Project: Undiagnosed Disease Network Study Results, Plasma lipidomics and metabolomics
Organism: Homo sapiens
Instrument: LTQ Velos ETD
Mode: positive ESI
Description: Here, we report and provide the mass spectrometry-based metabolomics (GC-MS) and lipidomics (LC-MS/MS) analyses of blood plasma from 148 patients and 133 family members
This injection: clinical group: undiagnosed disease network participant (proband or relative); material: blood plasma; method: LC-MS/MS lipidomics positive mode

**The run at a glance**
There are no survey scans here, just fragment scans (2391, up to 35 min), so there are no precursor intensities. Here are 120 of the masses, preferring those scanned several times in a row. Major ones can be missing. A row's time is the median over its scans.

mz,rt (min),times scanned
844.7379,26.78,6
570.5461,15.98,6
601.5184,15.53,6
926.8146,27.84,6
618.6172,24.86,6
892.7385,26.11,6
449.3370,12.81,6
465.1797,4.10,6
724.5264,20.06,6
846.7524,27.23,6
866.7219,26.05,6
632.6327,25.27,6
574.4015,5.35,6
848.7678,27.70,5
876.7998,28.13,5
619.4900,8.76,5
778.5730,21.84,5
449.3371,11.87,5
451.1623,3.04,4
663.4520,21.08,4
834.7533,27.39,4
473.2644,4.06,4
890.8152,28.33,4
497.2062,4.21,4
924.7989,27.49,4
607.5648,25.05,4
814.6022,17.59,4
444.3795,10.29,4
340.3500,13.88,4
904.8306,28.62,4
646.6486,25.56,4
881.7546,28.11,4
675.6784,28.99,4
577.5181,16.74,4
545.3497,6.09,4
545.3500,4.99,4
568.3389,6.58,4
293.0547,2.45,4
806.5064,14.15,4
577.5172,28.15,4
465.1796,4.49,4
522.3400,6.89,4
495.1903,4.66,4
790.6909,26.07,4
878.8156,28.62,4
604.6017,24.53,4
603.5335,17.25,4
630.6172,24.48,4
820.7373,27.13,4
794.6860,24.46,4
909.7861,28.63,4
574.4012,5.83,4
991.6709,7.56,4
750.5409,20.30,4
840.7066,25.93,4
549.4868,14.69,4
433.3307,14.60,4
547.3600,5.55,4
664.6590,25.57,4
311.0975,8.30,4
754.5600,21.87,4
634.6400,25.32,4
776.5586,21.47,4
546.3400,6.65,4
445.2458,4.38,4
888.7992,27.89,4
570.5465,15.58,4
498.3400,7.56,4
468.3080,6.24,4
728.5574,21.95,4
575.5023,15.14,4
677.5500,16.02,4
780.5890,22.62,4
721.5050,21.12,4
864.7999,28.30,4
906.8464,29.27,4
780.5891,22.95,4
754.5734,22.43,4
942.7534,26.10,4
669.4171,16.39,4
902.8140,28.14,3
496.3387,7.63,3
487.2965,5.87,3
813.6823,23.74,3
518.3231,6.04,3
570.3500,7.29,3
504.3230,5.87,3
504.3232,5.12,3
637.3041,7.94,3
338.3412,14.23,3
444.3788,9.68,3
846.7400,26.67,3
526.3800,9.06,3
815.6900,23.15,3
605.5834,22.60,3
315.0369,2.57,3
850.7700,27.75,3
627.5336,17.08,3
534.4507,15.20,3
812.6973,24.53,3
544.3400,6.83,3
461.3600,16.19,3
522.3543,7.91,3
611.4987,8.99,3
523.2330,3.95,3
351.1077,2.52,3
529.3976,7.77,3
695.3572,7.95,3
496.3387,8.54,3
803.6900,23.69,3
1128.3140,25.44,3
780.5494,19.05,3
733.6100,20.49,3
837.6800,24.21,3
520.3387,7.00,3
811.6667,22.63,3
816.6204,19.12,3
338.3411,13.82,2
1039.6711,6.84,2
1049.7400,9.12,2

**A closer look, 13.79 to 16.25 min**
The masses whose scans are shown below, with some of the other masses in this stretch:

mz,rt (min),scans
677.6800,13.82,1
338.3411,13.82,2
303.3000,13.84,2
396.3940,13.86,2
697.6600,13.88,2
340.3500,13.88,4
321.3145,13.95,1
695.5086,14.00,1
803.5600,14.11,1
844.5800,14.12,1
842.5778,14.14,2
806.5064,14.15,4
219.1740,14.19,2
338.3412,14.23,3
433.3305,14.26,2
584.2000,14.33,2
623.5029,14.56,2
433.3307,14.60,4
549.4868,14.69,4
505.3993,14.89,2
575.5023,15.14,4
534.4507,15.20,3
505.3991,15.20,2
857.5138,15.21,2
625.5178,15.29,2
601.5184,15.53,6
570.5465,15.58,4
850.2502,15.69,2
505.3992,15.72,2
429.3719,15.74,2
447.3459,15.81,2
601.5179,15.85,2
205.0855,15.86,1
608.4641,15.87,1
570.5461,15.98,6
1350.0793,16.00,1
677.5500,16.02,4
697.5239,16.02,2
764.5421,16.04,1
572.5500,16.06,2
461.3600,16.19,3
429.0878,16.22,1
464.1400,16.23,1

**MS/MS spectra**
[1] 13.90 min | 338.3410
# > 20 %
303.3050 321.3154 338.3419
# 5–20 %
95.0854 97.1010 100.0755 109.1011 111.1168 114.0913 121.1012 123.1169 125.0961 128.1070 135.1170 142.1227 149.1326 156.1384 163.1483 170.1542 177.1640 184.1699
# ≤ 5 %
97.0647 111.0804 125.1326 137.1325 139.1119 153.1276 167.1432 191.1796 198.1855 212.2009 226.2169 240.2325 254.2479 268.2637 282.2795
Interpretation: FA 22:1 amide, C22H43NO, [M+H]+ (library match). The chain is known only by its carbons and double bonds. Class: fatty acid amide.
Fragment ions: 97.1010 C7H13+ | 109.1011 C8H13+ | 111.1168 C8H15+ | 114.0913 C6H12NO+ | 121.1012 C9H13+ | 123.1169 C9H15+ | 125.1326 C9H17+ | 128.1070 C7H14NO+ | 135.1170 C10H15+ | 137.1325 C10H17+ | 139.1119 C9H15O+ | 142.1227 C8H16NO+ | 149.1326 C11H17+ | 153.1276 C10H17O+ | 156.1384 C9H18NO+ | 163.1483 C12H19+ | 167.1432 C11H19O+ | 170.1542 C10H20NO+ | 177.1640 C13H21+ | 184.1699 C11H22NO+ | 198.1855 C12H24NO+ | 212.2009 C13H26NO+ | 226.2169 C14H28NO+ | 240.2325 C15H30NO+ (C7H14 lost) | 254.2479 C16H32NO+ (C6H12 lost) | 268.2637 C17H34NO+ (C5H10 lost) | 282.2795 C18H36NO+ (C4H8 lost) | 303.3050 C22H39+ (H2O + NH3 lost) | 321.3154 C22H41O+ (NH3 lost) | 338.3419 C22H44NO+ precursor

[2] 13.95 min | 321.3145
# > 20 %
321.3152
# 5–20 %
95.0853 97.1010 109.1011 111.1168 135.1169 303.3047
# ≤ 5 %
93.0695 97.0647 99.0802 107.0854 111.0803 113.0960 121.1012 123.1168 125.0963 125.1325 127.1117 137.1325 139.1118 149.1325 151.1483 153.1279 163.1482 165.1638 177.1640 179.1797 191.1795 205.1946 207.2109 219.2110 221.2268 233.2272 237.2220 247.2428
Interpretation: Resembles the [M+H-H2O]+ spectrum of Lactobacillic acid (CCCCCCC1CC1CCCCCCCCCC(=O)O, m/z 279.2682); the precursor differs by +C3H6. Ion formula C22H41O+.
Fragment ions: 93.0695 C7H9+ | 95.0853 C7H11+ | 97.0647 C6H9O+ | 97.1010 C7H13+ | 99.0802 C6H11O+ | 107.0854 C8H11+ | 109.1011 C8H13+ | 111.0803 C7H11O+ | 111.1168 C8H15+ | 113.0960 C7H13O+ | 121.1012 C9H13+ | 123.1168 C9H15+ | 125.0963 C8H13O+ | 125.1325 C9H17+ | 135.1169 C10H15+ | 137.1325 C10H17+ | 139.1118 C9H15O+ | 149.1325 C11H17+ | 151.1483 C11H19+ | 153.1279 C10H17O+ | 163.1482 C12H19+ | 165.1638 C12H21+ | 177.1640 C13H21+ | 179.1797 C13H23+ | 191.1795 C14H23+ | 205.1946 C15H25+ | 207.2109 C15H27+ | 219.2110 C16H27+ | 221.2268 C16H29+ | 233.2272 C17H29+ (C5H12O lost) | 237.2220 C16H29O+ (C6H12 lost) | 247.2428 C18H31+ (C4H10O lost) | 303.3047 C22H39+ (H2O lost) | 321.3152 C22H41O+ precursor

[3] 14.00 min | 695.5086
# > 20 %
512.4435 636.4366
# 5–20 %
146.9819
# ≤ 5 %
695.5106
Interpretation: C37H73N2NaO6P+; most likely C37H73N2O6P as [M+Na]+. No structure assigned. Confidence 0.99. Class: Sphingolipids.
Fragment ions: 146.9819 C2H5NaO4P+ | 512.4435 C32H59NNaO2+ | 636.4366 C34H64NNaO6P+ (C3H9N lost) | 695.5106 C37H73N2NaO6P+ precursor

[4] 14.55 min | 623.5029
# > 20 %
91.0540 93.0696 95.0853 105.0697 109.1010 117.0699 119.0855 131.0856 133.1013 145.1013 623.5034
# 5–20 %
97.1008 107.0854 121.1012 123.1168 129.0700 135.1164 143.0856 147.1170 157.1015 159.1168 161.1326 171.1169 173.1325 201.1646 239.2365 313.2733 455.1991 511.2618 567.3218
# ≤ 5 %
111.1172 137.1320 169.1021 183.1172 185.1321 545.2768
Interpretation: C41H67O4+; most likely C41H68O5 as [M+H-H2O]+. No structure assigned. Confidence 0.96. Class: Glycerolipids.
Fragment ions: 91.0540 C7H7+ | 93.0696 C7H9+ | 95.0853 C7H11+ | 97.1008 C7H13+ | 105.0697 C8H9+ | 107.0854 C8H11+ | 109.1010 C8H13+ | 111.1172 C8H15+ | 117.0699 C9H9+ | 119.0855 C9H11+ | 121.1012 C9H13+ | 123.1168 C9H15+ | 129.0700 C10H9+ | 131.0856 C10H11+ | 133.1013 C10H13+ | 135.1164 C10H15+ | 137.1320 C10H17+ | 143.0856 C11H11+ | 145.1013 C11H13+ | 147.1170 C11H15+ | 157.1015 C12H13+ | 159.1168 C12H15+ | 161.1326 C12H17+ | 169.1021 C13H13+ | 171.1169 C13H15+ | 173.1325 C13H17+ | 183.1172 C14H15+ | 185.1321 C14H17+ | 201.1646 C15H21+ | 239.2365 C16H31O+ | 313.2733 C19H37O3+ | 623.5034 C41H67O4+ precursor

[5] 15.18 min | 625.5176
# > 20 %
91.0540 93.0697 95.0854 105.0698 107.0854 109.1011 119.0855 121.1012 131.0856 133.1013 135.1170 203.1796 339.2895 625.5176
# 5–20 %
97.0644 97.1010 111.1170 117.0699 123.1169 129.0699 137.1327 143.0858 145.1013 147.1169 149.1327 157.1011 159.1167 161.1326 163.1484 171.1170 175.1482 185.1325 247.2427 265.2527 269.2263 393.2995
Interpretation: C41H69O4+; most likely C41H70O5 as [M+H-H2O]+. No structure assigned. Confidence 0.98. Class: Glycerolipids.
Fragment ions: 91.0540 C7H7+ | 93.0697 C7H9+ | 95.0854 C7H11+ | 97.0644 C6H9O+ | 97.1010 C7H13+ | 105.0698 C8H9+ | 107.0854 C8H11+ | 109.1011 C8H13+ | 111.1170 C8H15+ | 117.0699 C9H9+ | 119.0855 C9H11+ | 121.1012 C9H13+ | 123.1169 C9H15+ | 129.0699 C10H9+ | 131.0856 C10H11+ | 133.1013 C10H13+ | 135.1170 C10H15+ | 137.1327 C10H17+ | 143.0858 C11H11+ | 145.1013 C11H13+ | 147.1169 C11H15+ | 149.1327 C11H17+ | 157.1011 C12H13+ | 159.1167 C12H15+ | 161.1326 C12H17+ | 163.1484 C12H19+ | 171.1170 C13H15+ | 175.1482 C13H19+ | 185.1325 C14H17+ | 203.1796 C15H23+ | 247.2427 C18H31+ | 265.2527 C18H33O+ | 269.2263 C20H29+ | 339.2895 C21H39O3+ | 393.2995 C24H41O4+ | 625.5176 C41H69O4+ precursor

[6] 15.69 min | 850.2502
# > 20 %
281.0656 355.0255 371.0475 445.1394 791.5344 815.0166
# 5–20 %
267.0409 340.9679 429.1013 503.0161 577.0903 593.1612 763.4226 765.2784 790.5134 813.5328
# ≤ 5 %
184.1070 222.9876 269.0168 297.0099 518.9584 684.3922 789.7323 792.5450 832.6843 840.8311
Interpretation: Likely siloxane background ion. A better scan would help confirm this. Confidence 0.93.

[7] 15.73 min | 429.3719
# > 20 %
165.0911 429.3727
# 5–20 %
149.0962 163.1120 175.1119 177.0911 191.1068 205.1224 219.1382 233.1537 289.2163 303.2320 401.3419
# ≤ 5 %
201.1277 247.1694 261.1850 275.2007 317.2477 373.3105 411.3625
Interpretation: The ion is C29H49O2+. Confidence 0.98. Class: Prenol lipids.
Fragment ions: 149.0962 C10H13O+ | 163.1120 C11H15O+ | 165.0911 C10H13O2+ | 175.1119 C12H15O+ | 177.0911 C11H13O2+ | 191.1068 C12H15O2+ | 205.1224 C13H17O2+ | 219.1382 C14H19O2+ | 233.1537 C15H21O2+ | 247.1694 C16H23O2+ | 275.2007 C18H27O2+ | 289.2163 C19H29O2+ | 303.2320 C20H31O2+ | 401.3419 C27H45O2+ (C2H4 lost) | 411.3625 C29H47O+ (H2O lost) | 429.3727 C29H49O2+ precursor

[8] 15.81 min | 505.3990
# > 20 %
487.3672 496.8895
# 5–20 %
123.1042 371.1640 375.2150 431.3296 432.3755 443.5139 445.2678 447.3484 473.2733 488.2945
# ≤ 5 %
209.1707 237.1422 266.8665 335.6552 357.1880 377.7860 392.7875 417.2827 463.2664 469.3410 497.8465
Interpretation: Best ion formula, uncertain: C30H53N2O4+. A better scan would help confirm this. Some main peaks are unassigned, so the spectrum may be mixed.

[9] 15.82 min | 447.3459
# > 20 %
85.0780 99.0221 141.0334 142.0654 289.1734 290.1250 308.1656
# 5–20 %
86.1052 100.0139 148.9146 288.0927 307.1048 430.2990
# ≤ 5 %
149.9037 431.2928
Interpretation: C28H47O4+; most likely C28H46O4 as [M+H]+. No structure assigned. Some main peaks are unassigned, so the spectrum may be mixed.

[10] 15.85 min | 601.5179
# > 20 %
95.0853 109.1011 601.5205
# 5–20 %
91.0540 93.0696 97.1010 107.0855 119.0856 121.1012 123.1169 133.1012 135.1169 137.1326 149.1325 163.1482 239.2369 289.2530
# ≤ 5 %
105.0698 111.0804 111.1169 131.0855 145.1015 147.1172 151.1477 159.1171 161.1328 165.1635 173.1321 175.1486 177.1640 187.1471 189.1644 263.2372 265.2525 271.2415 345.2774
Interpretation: C39H69O4+; most likely C39H70O5 as [M+H-H2O]+. No structure assigned. Confidence 0.96. Class: Glycerolipids.
Fragment ions: 91.0540 C7H7+ | 93.0696 C7H9+ | 95.0853 C7H11+ | 97.1010 C7H13+ | 105.0698 C8H9+ | 107.0855 C8H11+ | 109.1011 C8H13+ | 111.0804 C7H11O+ | 111.1169 C8H15+ | 119.0856 C9H11+ | 121.1012 C9H13+ | 123.1169 C9H15+ | 131.0855 C10H11+ | 133.1012 C10H13+ | 135.1169 C10H15+ | 137.1326 C10H17+ | 145.1015 C11H13+ | 147.1172 C11H15+ | 149.1325 C11H17+ | 151.1477 C11H19+ | 159.1171 C12H15+ | 161.1328 C12H17+ | 163.1482 C12H19+ | 165.1635 C12H21+ | 173.1321 C13H17+ | 175.1486 C13H19+ | 177.1640 C13H21+ | 189.1644 C14H21+ | 239.2369 C16H31O+ | 263.2372 C18H31O+ | 265.2525 C18H33O+ | 271.2415 C20H31+ | 289.2530 C20H33O+ | 601.5205 C39H69O4+ precursor

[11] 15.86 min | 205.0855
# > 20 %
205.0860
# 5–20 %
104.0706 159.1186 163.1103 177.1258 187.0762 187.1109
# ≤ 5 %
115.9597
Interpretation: The ion is C12H13O3+. Possibly formed in the source.

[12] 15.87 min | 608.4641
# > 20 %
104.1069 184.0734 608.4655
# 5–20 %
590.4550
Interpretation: [M+H]+ of LPC 24:0, C32H66NO7P (rule-based lipid annotation).
Fragment ions: 104.1069 C5H14NO+ | 184.0734 C5H15NO4P+ | 590.4550 C32H65NO6P+ (H2O lost) | 608.4655 C32H67NO7P+ precursor

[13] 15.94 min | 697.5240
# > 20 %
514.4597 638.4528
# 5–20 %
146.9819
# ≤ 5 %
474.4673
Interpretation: [M+Na]+ of SM 32:1;O2, C37H75N2O6P. Confidence 0.97.
Fragment ions: 146.9819 C2H5NaO4P+ | 514.4597 C32H61NNaO2+ | 638.4528 C34H66NNaO6P+ (C3H9N lost)

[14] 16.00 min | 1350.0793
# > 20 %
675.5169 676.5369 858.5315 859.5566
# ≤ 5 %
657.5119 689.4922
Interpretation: Best ion formula, uncertain: C74H151N4O12P2+. Another ion of the same compound would help confirm this. Some main peaks are unassigned, so the spectrum may be mixed.

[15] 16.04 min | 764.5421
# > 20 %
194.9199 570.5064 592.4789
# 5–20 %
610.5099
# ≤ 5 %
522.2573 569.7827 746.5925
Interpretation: Best ion formula, uncertain: C40H79NO10P+. A better scan would help confirm this.

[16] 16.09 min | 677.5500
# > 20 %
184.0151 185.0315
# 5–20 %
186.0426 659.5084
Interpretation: Likely inorganic or metal-containing ion. A better scan would help confirm this. Confidence 0.78.

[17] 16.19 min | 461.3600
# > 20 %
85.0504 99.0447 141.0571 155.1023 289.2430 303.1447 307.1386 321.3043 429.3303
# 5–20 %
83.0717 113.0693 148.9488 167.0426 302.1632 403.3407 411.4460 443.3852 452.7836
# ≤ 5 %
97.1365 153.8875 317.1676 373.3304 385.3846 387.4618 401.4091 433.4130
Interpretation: Best ion formula, uncertain: C29H49O4+. A better scan would help confirm this. Some main peaks are unassigned, so the spectrum may be mixed.

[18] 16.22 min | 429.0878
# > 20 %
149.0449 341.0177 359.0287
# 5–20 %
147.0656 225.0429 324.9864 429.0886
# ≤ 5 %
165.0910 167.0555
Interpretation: Likely siloxane background ion. Confidence 0.95.

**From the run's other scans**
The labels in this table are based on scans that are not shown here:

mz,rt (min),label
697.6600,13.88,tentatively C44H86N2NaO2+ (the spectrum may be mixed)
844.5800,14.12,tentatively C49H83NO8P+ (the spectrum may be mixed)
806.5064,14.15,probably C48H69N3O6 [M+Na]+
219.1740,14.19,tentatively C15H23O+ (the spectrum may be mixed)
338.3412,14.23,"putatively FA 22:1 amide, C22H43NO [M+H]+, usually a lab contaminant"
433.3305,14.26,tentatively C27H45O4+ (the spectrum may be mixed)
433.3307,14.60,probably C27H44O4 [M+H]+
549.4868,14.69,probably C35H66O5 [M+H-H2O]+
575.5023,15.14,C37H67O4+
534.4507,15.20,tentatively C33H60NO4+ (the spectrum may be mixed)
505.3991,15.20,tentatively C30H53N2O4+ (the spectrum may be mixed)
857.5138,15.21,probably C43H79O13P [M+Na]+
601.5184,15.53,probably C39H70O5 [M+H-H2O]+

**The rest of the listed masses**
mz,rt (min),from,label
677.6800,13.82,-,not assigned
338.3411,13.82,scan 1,"putatively FA 22:1 amide, C22H43NO [M+H]+, usually a lab contaminant"
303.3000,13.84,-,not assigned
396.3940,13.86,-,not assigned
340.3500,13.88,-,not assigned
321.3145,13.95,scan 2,C22H41O+
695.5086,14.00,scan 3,probably C37H73N2O6P [M+Na]+
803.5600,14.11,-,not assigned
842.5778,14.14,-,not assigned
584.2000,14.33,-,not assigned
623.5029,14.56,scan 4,probably C41H68O5 [M+H-H2O]+
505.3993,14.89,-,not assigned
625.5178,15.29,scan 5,probably C41H70O5 [M+H-H2O]+
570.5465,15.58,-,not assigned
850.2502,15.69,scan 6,probably a siloxane background ion
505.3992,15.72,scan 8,tentatively C30H53N2O4+ (the spectrum may be mixed)
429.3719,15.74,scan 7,C29H49O2+
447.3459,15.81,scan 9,probably C28H46O4 [M+H]+ (the spectrum may be mixed)
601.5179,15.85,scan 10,probably C39H70O5 [M+H-H2O]+
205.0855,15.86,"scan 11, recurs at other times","probably C12H13O3+ (perhaps background, or a peak's tail)"
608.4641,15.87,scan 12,"LPC 24:0, C32H66NO7P [M+H]+"
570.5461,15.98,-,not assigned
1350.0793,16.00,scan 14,tentatively C74H151N4O12P2+ (the spectrum may be mixed)
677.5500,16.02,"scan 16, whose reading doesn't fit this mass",not assigned
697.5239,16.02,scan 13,"SM 32:1;O2, C37H75N2O6P [M+Na]+"
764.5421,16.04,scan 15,tentatively C40H79NO10P+
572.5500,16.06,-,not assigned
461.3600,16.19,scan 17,tentatively C29H49O4+ (the spectrum may be mixed)
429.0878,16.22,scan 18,probably a siloxane background ion
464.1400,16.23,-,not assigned